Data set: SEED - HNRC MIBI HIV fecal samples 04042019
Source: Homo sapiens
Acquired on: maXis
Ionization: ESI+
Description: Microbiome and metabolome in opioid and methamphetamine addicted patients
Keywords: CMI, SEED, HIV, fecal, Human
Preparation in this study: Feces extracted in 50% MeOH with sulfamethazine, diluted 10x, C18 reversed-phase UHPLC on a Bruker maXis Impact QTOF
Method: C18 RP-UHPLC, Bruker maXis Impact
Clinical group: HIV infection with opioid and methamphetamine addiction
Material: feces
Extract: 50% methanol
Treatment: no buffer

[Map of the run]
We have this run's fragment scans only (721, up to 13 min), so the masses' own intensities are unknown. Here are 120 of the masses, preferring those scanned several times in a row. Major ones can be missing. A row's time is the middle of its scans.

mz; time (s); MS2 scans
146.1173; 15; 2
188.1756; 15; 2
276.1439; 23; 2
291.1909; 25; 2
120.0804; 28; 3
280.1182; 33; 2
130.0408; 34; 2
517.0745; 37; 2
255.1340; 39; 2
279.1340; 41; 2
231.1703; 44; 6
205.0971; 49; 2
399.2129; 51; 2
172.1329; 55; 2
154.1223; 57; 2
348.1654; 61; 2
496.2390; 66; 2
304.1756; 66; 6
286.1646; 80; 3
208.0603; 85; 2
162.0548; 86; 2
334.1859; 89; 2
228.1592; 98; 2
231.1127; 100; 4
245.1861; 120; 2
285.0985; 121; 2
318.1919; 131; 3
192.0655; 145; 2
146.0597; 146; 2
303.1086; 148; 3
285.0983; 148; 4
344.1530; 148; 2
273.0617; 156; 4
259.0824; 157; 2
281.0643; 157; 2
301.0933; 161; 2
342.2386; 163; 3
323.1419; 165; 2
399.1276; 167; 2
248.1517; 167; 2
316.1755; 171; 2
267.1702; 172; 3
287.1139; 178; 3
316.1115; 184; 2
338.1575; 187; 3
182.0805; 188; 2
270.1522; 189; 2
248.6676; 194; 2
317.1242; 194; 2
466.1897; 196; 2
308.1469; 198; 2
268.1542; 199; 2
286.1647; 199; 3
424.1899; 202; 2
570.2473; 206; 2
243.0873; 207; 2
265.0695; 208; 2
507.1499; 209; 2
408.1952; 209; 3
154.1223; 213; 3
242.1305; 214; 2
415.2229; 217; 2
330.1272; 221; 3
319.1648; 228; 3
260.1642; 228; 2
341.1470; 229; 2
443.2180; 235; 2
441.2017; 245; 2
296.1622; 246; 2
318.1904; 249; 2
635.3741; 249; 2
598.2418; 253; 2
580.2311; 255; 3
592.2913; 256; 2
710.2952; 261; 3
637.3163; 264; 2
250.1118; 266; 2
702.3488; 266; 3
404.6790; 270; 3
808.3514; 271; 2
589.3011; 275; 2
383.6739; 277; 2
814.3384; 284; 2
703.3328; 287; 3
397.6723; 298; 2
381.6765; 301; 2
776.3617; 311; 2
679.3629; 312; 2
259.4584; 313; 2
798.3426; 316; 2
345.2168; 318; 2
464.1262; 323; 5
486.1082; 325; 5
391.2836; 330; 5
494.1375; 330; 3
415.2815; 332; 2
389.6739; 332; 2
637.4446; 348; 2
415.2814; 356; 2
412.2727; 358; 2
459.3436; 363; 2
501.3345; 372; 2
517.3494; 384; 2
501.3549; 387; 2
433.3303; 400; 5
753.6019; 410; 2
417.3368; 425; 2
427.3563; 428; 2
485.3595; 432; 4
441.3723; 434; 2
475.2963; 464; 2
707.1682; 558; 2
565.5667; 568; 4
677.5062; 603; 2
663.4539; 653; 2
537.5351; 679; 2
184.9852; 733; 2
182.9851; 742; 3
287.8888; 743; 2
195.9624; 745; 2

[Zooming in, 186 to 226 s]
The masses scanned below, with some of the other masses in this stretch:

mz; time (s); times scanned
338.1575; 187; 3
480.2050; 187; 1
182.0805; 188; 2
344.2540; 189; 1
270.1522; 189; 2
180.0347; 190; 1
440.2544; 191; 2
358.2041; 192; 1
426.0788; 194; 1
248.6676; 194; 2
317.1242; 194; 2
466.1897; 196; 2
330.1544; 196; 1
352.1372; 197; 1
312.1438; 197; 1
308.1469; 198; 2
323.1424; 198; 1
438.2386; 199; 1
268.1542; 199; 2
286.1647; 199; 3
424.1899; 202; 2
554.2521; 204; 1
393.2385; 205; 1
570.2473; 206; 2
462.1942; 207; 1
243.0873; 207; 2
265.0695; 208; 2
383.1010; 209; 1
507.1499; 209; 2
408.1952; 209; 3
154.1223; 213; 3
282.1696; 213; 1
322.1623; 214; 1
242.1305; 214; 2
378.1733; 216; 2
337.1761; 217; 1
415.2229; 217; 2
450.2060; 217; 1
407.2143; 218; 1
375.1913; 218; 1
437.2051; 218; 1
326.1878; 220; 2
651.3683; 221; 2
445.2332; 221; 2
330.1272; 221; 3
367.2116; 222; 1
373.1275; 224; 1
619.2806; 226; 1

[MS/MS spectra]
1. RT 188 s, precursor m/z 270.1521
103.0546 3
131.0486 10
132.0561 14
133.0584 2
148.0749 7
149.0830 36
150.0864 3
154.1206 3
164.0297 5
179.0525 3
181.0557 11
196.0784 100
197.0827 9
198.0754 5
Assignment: Likely formula C14H23NO2S ([M+H]+, ion C14H24NO2S+). Estimated probability 0.99.
Fragment ions:
  131.0486 C9H7O+
  132.0561 C9H8O+•
  148.0749 C9H10NO+
  149.0830 C9H11NO+•
  181.0557 C9H11NOS+•
  196.0784 C10H14NOS+

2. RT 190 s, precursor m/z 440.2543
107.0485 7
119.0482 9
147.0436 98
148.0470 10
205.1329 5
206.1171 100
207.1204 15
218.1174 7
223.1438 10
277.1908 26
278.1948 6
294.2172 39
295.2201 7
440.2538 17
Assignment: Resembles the [M+H]+ spectrum of Dicoumaroyl Spermidine (O=C(C=Cc1ccc(O)cc1)NCCCCNCCCNC(=O)C=Cc1ccc(O)cc1, m/z 438.2387); the precursor differs by +H2. Formula C25H33N3O4, [M+H]+. Reads as two more hydrogens (a reduced form). The formula is firmer than the structure.
Fragment ions:
  119.0482 C8H7O+
  147.0436 C9H7O2+
  205.1329 C12H17N2O+
  206.1171 C12H16NO2+
  223.1438 C12H19N2O2+
  277.1908 C16H25N2O2+
  294.2172 C16H28N3O2+
  440.2538 C25H34N3O4+ precursor

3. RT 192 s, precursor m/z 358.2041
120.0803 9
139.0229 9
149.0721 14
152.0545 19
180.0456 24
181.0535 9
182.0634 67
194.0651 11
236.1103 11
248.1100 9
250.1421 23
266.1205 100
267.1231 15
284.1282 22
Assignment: Small ions: 120.0803 C8H10N+. No confident formula. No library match.

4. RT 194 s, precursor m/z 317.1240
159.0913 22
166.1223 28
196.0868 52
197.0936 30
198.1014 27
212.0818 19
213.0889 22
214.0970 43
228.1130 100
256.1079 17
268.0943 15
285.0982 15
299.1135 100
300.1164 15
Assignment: Likely formula C15H16N4O4 ([M+H]+, ion C15H17N4O4+). Estimated probability 0.96.
Fragment ions:
  159.0913 C10H11N2+
  196.0868 C12H10N3+
  197.0936 C12H11N3+•
  198.1014 C12H12N3+
  212.0818 C12H10N3O+
  213.0889 C12H11N3O+•
  214.0970 C12H12N3O+
  228.1130 C13H14N3O+
  256.1079 C14H14N3O2+
  268.0943 C14H12N4O2+•
  285.0982 C14H13N4O3+
  299.1135 C15H15N4O3+

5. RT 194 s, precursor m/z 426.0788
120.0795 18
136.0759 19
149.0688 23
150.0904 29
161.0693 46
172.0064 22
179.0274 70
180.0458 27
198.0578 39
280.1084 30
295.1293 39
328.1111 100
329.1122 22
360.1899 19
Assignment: Likely formula C17H19N3O6S2 ([M+H]+, ion C17H20N3O6S2+). Estimated probability 0.91. Likely class: Benzimidazoles.
Fragment ions:
  120.0795 C8H10N+
  136.0759 C8H10NO+
  150.0904 C9H12NO+
  172.0064 C6H6NO3S+
  179.0274 C8H7N2OS+
  198.0578 C9H12NO2S+
  280.1084 C16H14N3O2+
  328.1111 C17H18N3O2S+

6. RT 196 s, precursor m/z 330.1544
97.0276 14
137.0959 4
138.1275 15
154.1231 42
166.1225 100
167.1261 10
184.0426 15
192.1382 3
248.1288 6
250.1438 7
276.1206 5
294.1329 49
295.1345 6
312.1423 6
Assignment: Composition C15H24NO7+; not identified further. Estimated probability 0.98.
Fragment ions:
  97.0276 C5H5O2+
  138.1275 C9H16N+
  166.1225 C10H16NO+
  250.1438 C14H20NO3+
  276.1206 C15H18NO4+
  294.1329 C15H20NO5+
  312.1423 C15H22NO6+

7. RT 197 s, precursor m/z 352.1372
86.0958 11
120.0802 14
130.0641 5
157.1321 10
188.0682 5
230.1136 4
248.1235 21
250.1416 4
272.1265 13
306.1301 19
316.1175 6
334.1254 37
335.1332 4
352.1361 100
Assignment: Composition C15H23NNaO7+; not identified further. Another ion of the same compound would help confirm this. Estimated probability 0.93.
Fragment ions:
  86.0958 C5H12N+
  120.0802 C8H10N+
  130.0641 C9H8N+
  188.0682 C9H11NNaO2+
  230.1136 C12H17NNaO2+
  248.1235 C12H19NNaO3+
  306.1301 C14H21NNaO5+
  334.1254 C15H21NNaO6+
  335.1332 C15H22NNaO6+•
  352.1361 C15H23NNaO7+ precursor

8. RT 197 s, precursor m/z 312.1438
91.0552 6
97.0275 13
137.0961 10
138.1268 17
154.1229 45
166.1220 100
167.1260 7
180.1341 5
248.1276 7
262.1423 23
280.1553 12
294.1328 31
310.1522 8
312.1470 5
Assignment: Composition C15H22NO6+; not identified further. Estimated probability 0.99.
Fragment ions:
  97.0275 C5H5O2+
  137.0961 C9H13O+
  138.1268 C9H16N+
  154.1229 C9H16NO+
  166.1220 C10H16NO+
  248.1276 C14H18NO3+
  294.1328 C15H20NO5+

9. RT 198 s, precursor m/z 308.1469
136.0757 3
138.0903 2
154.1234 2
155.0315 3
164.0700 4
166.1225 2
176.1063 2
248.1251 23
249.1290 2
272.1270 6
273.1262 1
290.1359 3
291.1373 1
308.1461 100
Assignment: Likely formula C14H23NO5 ([M+Na]+, ion C14H23NNaO5+). Estimated probability 0.95.
Fragment ions:
  136.0757 C8H10NO+
  138.0903 C8H12NO+
  155.0315 C5H8NaO4+
  164.0700 C9H10NO2+
  166.1225 C10H16NO+
  176.1063 C11H14NO+
  248.1251 C12H19NNaO3+
  290.1359 C14H21NNaO4+
  308.1461 C14H23NNaO5+ precursor

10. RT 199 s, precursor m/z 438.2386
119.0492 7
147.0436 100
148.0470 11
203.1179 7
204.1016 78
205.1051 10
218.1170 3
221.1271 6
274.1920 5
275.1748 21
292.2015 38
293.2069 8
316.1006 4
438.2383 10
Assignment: Level 2: Dicoumaroyl Spermidine | C25H31N3O4 | [M+H]+ | O=C(C=Cc1ccc(O)cc1)NCCCCNCCCNC(=O)C=Cc1ccc(O)cc1 Isomers are not excluded.
Fragment ions:
  119.0492 C8H7O+ from *C=Cc1ccc(O)cc1
  147.0436 C9H7O2+ coumaroyl acylium
  203.1179 C12H15N2O+
  204.1016 C12H14NO2+ from *CCCNC(=O)C=Cc1ccc(O)cc1
  221.1271 C12H17N2O2+ from *NCCCNC(=O)C=Cc1ccc(O)cc1
  275.1748 C16H23N2O2+
  292.2015 C16H26N3O2+
  438.2383 C25H32N3O4+ precursor

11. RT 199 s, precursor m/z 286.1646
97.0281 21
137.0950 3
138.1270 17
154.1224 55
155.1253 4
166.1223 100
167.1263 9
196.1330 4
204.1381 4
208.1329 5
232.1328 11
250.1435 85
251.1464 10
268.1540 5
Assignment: Appears at about the same time as scan 9, and the two masses fit one molecule, C14H23NO5, as [M+Na]+ there and [M+H]+ here. The ion is then C14H24NO5+.
Fragment ions:
  97.0281 C5H5O2+
  138.1270 C9H16N+
  154.1224 C9H16NO+
  166.1223 C10H16NO+
  196.1330 C11H18NO2+
  204.1381 C13H18NO+
  208.1329 C12H18NO2+
  232.1328 C14H18NO2+
  250.1435 C14H20NO3+
  268.1540 C14H22NO4+

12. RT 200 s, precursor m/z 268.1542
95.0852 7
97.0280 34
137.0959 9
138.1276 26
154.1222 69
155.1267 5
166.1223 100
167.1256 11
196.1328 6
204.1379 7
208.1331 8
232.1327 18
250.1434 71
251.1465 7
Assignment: Likely formula C14H21NO4 ([M+H]+, ion C14H22NO4+). Estimated probability 0.95.
Fragment ions:
  95.0852 C7H11+
  97.0280 C5H5O2+
  137.0959 C9H13O+
  138.1276 C9H16N+
  154.1222 C9H16NO+
  166.1223 C10H16NO+
  196.1328 C11H18NO2+
  204.1379 C13H18NO+
  208.1331 C12H18NO2+
  232.1327 C14H18NO2+
  250.1434 C14H20NO3+

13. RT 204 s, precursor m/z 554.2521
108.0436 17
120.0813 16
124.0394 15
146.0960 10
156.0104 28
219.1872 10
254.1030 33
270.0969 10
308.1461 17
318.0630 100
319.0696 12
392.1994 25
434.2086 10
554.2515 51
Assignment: Likely formula C26H39N3O8S ([M+H]+, ion C26H40N3O8S+). Estimated probability 0.89.
Fragment ions:
  108.0436 C6H6NO+
  120.0813 C8H10N+
  124.0394 C6H6NO2+
  146.0960 C10H12N+
  156.0104 C6H6NO2S+
  219.1872 C11H27N2S+
  254.1030 C15H14N2O2+•
  270.0969 C12H16NO6+
  318.0630 C12H16NO7S+
  319.0696 C12H17NO7S+•
  392.1994 C20H30N3O3S+
  434.2086 C22H32N3O4S+
  554.2515 C26H40N3O8S+ precursor
Candidates for C26H39N3O8S [M+H]+, with the chance of each:
  0.23 CC(C)CN(CC(O)C(N)Cc1ccccc1)S(=O)(=O)c1ccc(NC2OC(CO)C(O)C(O)C2O)cc1 (in silico)
  0.77 other

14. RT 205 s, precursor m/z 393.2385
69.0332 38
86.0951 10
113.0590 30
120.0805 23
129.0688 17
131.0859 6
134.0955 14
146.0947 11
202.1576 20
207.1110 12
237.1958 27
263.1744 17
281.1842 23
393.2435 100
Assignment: Tentatively CC(C)CNCC(O)C(Cc1ccccc1)NC(=O)OC1COC2OCCC12 (C21H32N2O5, [M+H]+). Estimated probability 0.53.
Fragment ions:
  69.0332 C4H5O+
  86.0951 C5H12N+
  113.0590 C6H9O2+
  120.0805 C8H10N+
  129.0688 C10H9+
  131.0859 C10H11+
  134.0955 C9H12N+
  202.1576 C14H20N+
  207.1110 C11H15N2O2+
  237.1958 C14H25N2O+
  263.1744 C15H23N2O2+
  281.1842 C15H25N2O3+
Candidates for C21H32N2O5 [M+H]+, with the chance of each:
  0.53 CC(C)CNCC(O)C(Cc1ccccc1)NC(=O)OC1COC2OCCC12
  0.47 other

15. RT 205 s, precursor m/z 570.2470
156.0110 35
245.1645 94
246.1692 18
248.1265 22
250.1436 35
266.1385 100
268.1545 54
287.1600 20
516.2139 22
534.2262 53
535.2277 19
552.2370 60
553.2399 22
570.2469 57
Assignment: Neutral losses: H2O to 552.2370, 2 H2O to 534.2262, 3 H2O to 516.2139. Candidate ion formulas, none certain: C26H40N3O9S+ 0.25. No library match.

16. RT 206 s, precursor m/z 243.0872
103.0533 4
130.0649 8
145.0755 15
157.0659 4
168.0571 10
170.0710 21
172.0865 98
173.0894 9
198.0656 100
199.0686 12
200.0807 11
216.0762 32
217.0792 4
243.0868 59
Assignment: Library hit: lumichrome; C12H10N4O2; [M+H]+; Cc1cc2nc3nc(O)nc(O)c3nc2cc1C. Belongs to Organoheterocyclic compounds > Pteridines and derivatives.
Fragment ions:
  103.0533 C8H7+
  130.0649 C9H8N+
  145.0755 C9H9N2+
  170.0710 C10H8N3+
  172.0865 C10H10N3+
  198.0656 C11H8N3O+
  200.0807 C11H10N3O+
  216.0762 C11H10N3O2+
  243.0868 C12H11N4O2+ precursor

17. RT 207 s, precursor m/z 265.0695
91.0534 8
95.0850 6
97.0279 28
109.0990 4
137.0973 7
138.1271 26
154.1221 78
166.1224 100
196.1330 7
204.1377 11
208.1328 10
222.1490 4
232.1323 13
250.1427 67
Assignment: Elutes with scan 16, and together they fit one molecule, C12H10N4O2, as [M+H]+ there and [M+Na]+ here. That would make the ion C12H10N4NaO2+.

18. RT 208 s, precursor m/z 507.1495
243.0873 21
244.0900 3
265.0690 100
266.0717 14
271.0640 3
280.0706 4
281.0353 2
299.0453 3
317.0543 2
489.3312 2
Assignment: Appears at about the same time as scan 16, and the two masses fit one molecule, C12H10N4O2, as [M+H]+ there and [2M+Na]+ here. So this ion is probably C24H20N8NaO4+.
Fragment ions:
  265.0690 C12H10N4NaO2+

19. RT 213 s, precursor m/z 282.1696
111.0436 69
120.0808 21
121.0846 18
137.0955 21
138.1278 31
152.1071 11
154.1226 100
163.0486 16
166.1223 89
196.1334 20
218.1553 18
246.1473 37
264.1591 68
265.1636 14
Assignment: Likely formula C15H23NO4 ([M+H]+, ion C15H24NO4+). Estimated probability 0.92.
Fragment ions:
  111.0436 C6H7O2+
  120.0808 C8H10N+
  121.0846 C5H13O3+
  137.0955 C9H13O+
  138.1278 C9H16N+
  152.1071 C9H14NO+
  154.1226 C9H16NO+
  166.1223 C10H16NO+
  196.1334 C11H18NO2+
  246.1473 C15H20NO2+
  264.1591 C15H22NO3+

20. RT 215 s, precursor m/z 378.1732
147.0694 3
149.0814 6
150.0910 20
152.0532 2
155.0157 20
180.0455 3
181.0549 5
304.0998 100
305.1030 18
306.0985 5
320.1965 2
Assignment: Likely formula C20H27NO4S ([M+H]+, ion C20H28NO4S+). Estimated probability 0.95.
Fragment ions:
  150.0910 C9H12NO+
  155.0157 C7H7O2S+
  304.0998 C16H18NO3S+

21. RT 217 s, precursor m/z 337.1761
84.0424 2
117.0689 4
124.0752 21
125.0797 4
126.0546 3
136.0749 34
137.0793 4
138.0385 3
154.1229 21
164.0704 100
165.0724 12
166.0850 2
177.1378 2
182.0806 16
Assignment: Tentative composition C17H25N2O5+. Estimated probability 0.54.
Fragment ions:
  124.0752 C7H10NO+
  136.0749 C8H10NO+
  154.1229 C9H16NO+
  164.0704 C9H10NO2+
  182.0806 C9H12NO3+

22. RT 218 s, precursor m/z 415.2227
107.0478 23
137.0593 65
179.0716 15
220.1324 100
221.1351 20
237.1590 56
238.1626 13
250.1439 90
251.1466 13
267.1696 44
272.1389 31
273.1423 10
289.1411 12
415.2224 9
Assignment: Likely formula C23H30N2O5 ([M+H]+, ion C23H31N2O5+). Estimated probability 0.95. Likely class: Phenols.
Fragment ions:
  107.0478 C7H7O+
  137.0593 C8H9O2+
  179.0716 C13H9N+•
  220.1324 C13H18NO2+
  237.1590 C13H21N2O2+
  250.1439 C14H20NO3+
  267.1696 C14H23N2O3+
  272.1389 C17H20O3+•
  289.1411 C17H21O4+
  415.2224 C23H31N2O5+ precursor
Candidates for C23H30N2O5 [M+H]+, with the chance of each:
  0.20 COc1cc(CCC(=O)NCCCCNC(=O)CCc2ccc(O)cc2)ccc1O (in silico)
  0.80 other

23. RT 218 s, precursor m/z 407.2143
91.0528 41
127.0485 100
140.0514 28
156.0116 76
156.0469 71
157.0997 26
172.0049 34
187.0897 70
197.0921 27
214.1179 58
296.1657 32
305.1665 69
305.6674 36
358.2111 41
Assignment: Small ions: 157.0997 C12H13+. No confident formula. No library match.

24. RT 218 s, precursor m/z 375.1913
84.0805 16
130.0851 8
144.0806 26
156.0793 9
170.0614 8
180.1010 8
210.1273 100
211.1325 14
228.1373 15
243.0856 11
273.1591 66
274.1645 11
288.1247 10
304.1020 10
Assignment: Small ions: 144.0806 C10H10N+, 84.0805 C5H10N+. Possible markers: 84.0805 (lysine or pipecolate immonium). No confident formula. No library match.

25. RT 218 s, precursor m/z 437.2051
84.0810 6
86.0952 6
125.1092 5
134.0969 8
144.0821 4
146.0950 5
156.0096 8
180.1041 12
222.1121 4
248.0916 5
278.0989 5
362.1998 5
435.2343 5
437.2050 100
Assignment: Elutes with scan 22, and the two masses fit one molecule, C23H30N2O5, as [M+H]+ there and [M+Na]+ here. That would make the ion C23H30N2NaO5+.
Fragment ions:
  84.0810 C5H10N+
  86.0952 C5H12N+
  146.0950 C10H12N+
  222.1121 C12H16NO3+
  248.0916 C13H14NO4+
  278.0989 C12H17NNaO5+
  437.2050 C23H30N2NaO5+ precursor

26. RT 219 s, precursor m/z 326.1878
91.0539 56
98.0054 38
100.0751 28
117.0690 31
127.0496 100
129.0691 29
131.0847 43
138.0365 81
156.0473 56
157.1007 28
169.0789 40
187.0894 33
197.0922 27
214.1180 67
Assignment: Small ions: 157.1007 C12H13+, 131.0847 C10H11+, 129.0691 C10H9+, 127.0496 C5H7N2O2+, 117.0690 C9H9+, 91.0539 C7H7+. Possible markers: 91.0539 (benzyl or tropylium). No confident formula. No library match.

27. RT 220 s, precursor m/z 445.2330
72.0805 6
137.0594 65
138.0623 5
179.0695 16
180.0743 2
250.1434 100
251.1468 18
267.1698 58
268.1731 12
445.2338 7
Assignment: Tentatively JBIR-94, COc1cc(CCC(=O)NCCCCNC(=O)CCc2ccc(O)c(OC)c2)ccc1O (C24H32N2O6, [M+H]+). Estimated probability 0.69. Likely class: Phenols.
Fragment ions:
  72.0805 C4H10N+
  137.0594 C8H9O2+
  179.0695 C10H11O3+
  250.1434 C14H20NO3+
  267.1698 C14H23N2O3+
  445.2338 C24H33N2O6+ precursor
Candidates for C24H32N2O6 [M+H]+, with the chance of each:
  0.69 JBIR-94, COc1cc(CCC(=O)NCCCCNC(=O)CCc2ccc(O)c(OC)c2)ccc1O
  0.31 other

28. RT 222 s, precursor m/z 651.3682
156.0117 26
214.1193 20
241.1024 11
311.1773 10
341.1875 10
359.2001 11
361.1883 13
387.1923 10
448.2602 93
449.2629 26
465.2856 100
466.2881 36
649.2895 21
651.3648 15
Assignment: Likely formula C35H50N6O4S ([M+H]+, ion C35H51N6O4S+). Estimated probability 0.85. Likely class: Carboxylic acids and derivatives.
Fragment ions:
  156.0117 C6H6NO2S+
  651.3648 C35H51N6O4S+ precursor
Candidates for C35H50N6O4S [M+H]+, with the chance of each:
  0.27 CC(CO)c1nc(CN(C)C(=O)NC(CCN2CCOCC2)C(=O)NC(CCC(N)Cc2ccccc2)Cc2ccccc2)cs1
  0.07 CN(Cc1csc(C(C)(C)O)n1)C(=O)NC(CCN1CCOCC1)C(=O)NC(CCC(N)Cc1ccccc1)Cc1ccccc1
  0.66 other

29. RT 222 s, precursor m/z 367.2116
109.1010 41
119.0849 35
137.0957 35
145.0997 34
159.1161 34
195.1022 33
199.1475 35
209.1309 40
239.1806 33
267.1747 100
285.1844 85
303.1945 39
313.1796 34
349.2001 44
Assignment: Likely formula C20H30O6 ([M+H]+, ion C20H31O6+). Estimated probability 0.93.
Fragment ions:
  109.1010 C8H13+
  119.0849 C9H11+
  137.0957 C9H13O+
  145.0997 C11H13+
  159.1161 C12H15+
  199.1475 C15H19+
  285.1844 C19H25O2+
  303.1945 C19H27O3+
  313.1796 C20H25O3+
  349.2001 C20H29O5+

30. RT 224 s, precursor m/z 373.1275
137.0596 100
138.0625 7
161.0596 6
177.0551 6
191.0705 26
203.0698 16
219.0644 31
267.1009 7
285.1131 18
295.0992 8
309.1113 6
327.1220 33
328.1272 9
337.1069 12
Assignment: Likely formula C20H20O7 ([M+H]+, ion C20H21O7+). Estimated probability 0.95.
Fragment ions:
  137.0596 C8H9O2+
  161.0596 C10H9O2+
  191.0705 C11H11O3+
  203.0698 C12H11O3+
  219.0644 C12H11O4+
  267.1009 C17H15O3+
  309.1113 C19H17O4+
  327.1220 C19H19O5+
  337.1069 C20H17O5+

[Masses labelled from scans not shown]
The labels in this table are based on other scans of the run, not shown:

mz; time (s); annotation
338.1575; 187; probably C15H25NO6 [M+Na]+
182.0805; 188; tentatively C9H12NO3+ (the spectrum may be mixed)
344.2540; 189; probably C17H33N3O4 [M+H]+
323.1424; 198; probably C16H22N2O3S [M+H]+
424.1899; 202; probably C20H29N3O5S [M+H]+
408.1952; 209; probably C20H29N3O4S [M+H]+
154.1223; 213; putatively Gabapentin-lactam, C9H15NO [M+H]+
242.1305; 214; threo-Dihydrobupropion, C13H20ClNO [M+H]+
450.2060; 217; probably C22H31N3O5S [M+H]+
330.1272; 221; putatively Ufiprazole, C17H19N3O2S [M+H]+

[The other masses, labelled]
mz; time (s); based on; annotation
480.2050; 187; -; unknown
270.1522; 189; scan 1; probably C14H23NO2S [M+H]+
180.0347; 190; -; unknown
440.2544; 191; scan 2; probably C25H33N3O4 [M+H]+
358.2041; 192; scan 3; unknown
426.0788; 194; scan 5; probably C17H19N3O6S2 [M+H]+
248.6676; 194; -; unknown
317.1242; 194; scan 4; probably C15H16N4O4 [M+H]+
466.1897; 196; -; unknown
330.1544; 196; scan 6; C15H24NO7+
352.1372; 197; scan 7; probably C15H23NNaO7+
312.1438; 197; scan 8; C15H22NO6+
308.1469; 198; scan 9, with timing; probably [M+Na]+ of the molecule that gives 286.1647 (C14H23NO5)
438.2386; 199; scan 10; putatively Dicoumaroyl Spermidine, C25H31N3O4 [M+H]+
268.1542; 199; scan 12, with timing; probably [M+H-H2O]+ of the molecule that gives 286.1647 (C14H23NO5)
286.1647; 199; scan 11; probably C14H23NO5 [M+H]+
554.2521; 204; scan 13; probably C26H39N3O8S [M+H]+
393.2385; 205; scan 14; tentatively CC(C)CNCC(O)C(Cc1ccccc1)NC(=O)OC1COC2OCCC12, C21H32N2O5 [M+H]+
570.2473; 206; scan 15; unknown
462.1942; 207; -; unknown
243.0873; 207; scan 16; putatively lumichrome, C12H10N4O2 [M+H]+
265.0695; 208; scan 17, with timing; probably [M+Na]+ of the molecule that gives 243.0873 (putatively lumichrome)
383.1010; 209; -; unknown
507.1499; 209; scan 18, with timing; probably [2M+Na]+ of the molecule that gives 243.0873 (putatively lumichrome)
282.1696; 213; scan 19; probably C15H23NO4 [M+H]+
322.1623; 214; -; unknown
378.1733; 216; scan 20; probably C20H27NO4S [M+H]+
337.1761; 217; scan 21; tentatively C17H25N2O5+
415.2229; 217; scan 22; probably C23H30N2O5 [M+H]+
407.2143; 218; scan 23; unknown
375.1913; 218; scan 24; unknown
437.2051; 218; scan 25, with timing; probably [M+Na]+ of the molecule that gives 415.2229 (C23H30N2O5)
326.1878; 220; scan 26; unknown
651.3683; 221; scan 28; probably C35H50N6O4S [M+H]+
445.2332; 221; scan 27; tentatively JBIR-94, C24H32N2O6 [M+H]+
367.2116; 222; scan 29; probably C20H30O6 [M+H]+
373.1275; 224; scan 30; probably C20H20O7 [M+H]+
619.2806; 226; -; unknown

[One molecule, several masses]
- At 199 s, 3 masses probably come from one molecule, C14H23NO5: 286.1647 [M+H]+, 308.1469 [M+Na]+ and 268.1542 [M+H-H2O]+.
- At 207 s, 3 masses probably come from one molecule, putatively lumichrome (C12H10N4O2): 243.0873 [M+H]+, 265.0695 [M+Na]+ and 507.1499 [2M+Na]+.
- At 217 s, 2 masses probably come from one molecule, C23H30N2O5: 415.2229 [M+H]+ and 437.2051 [M+Na]+.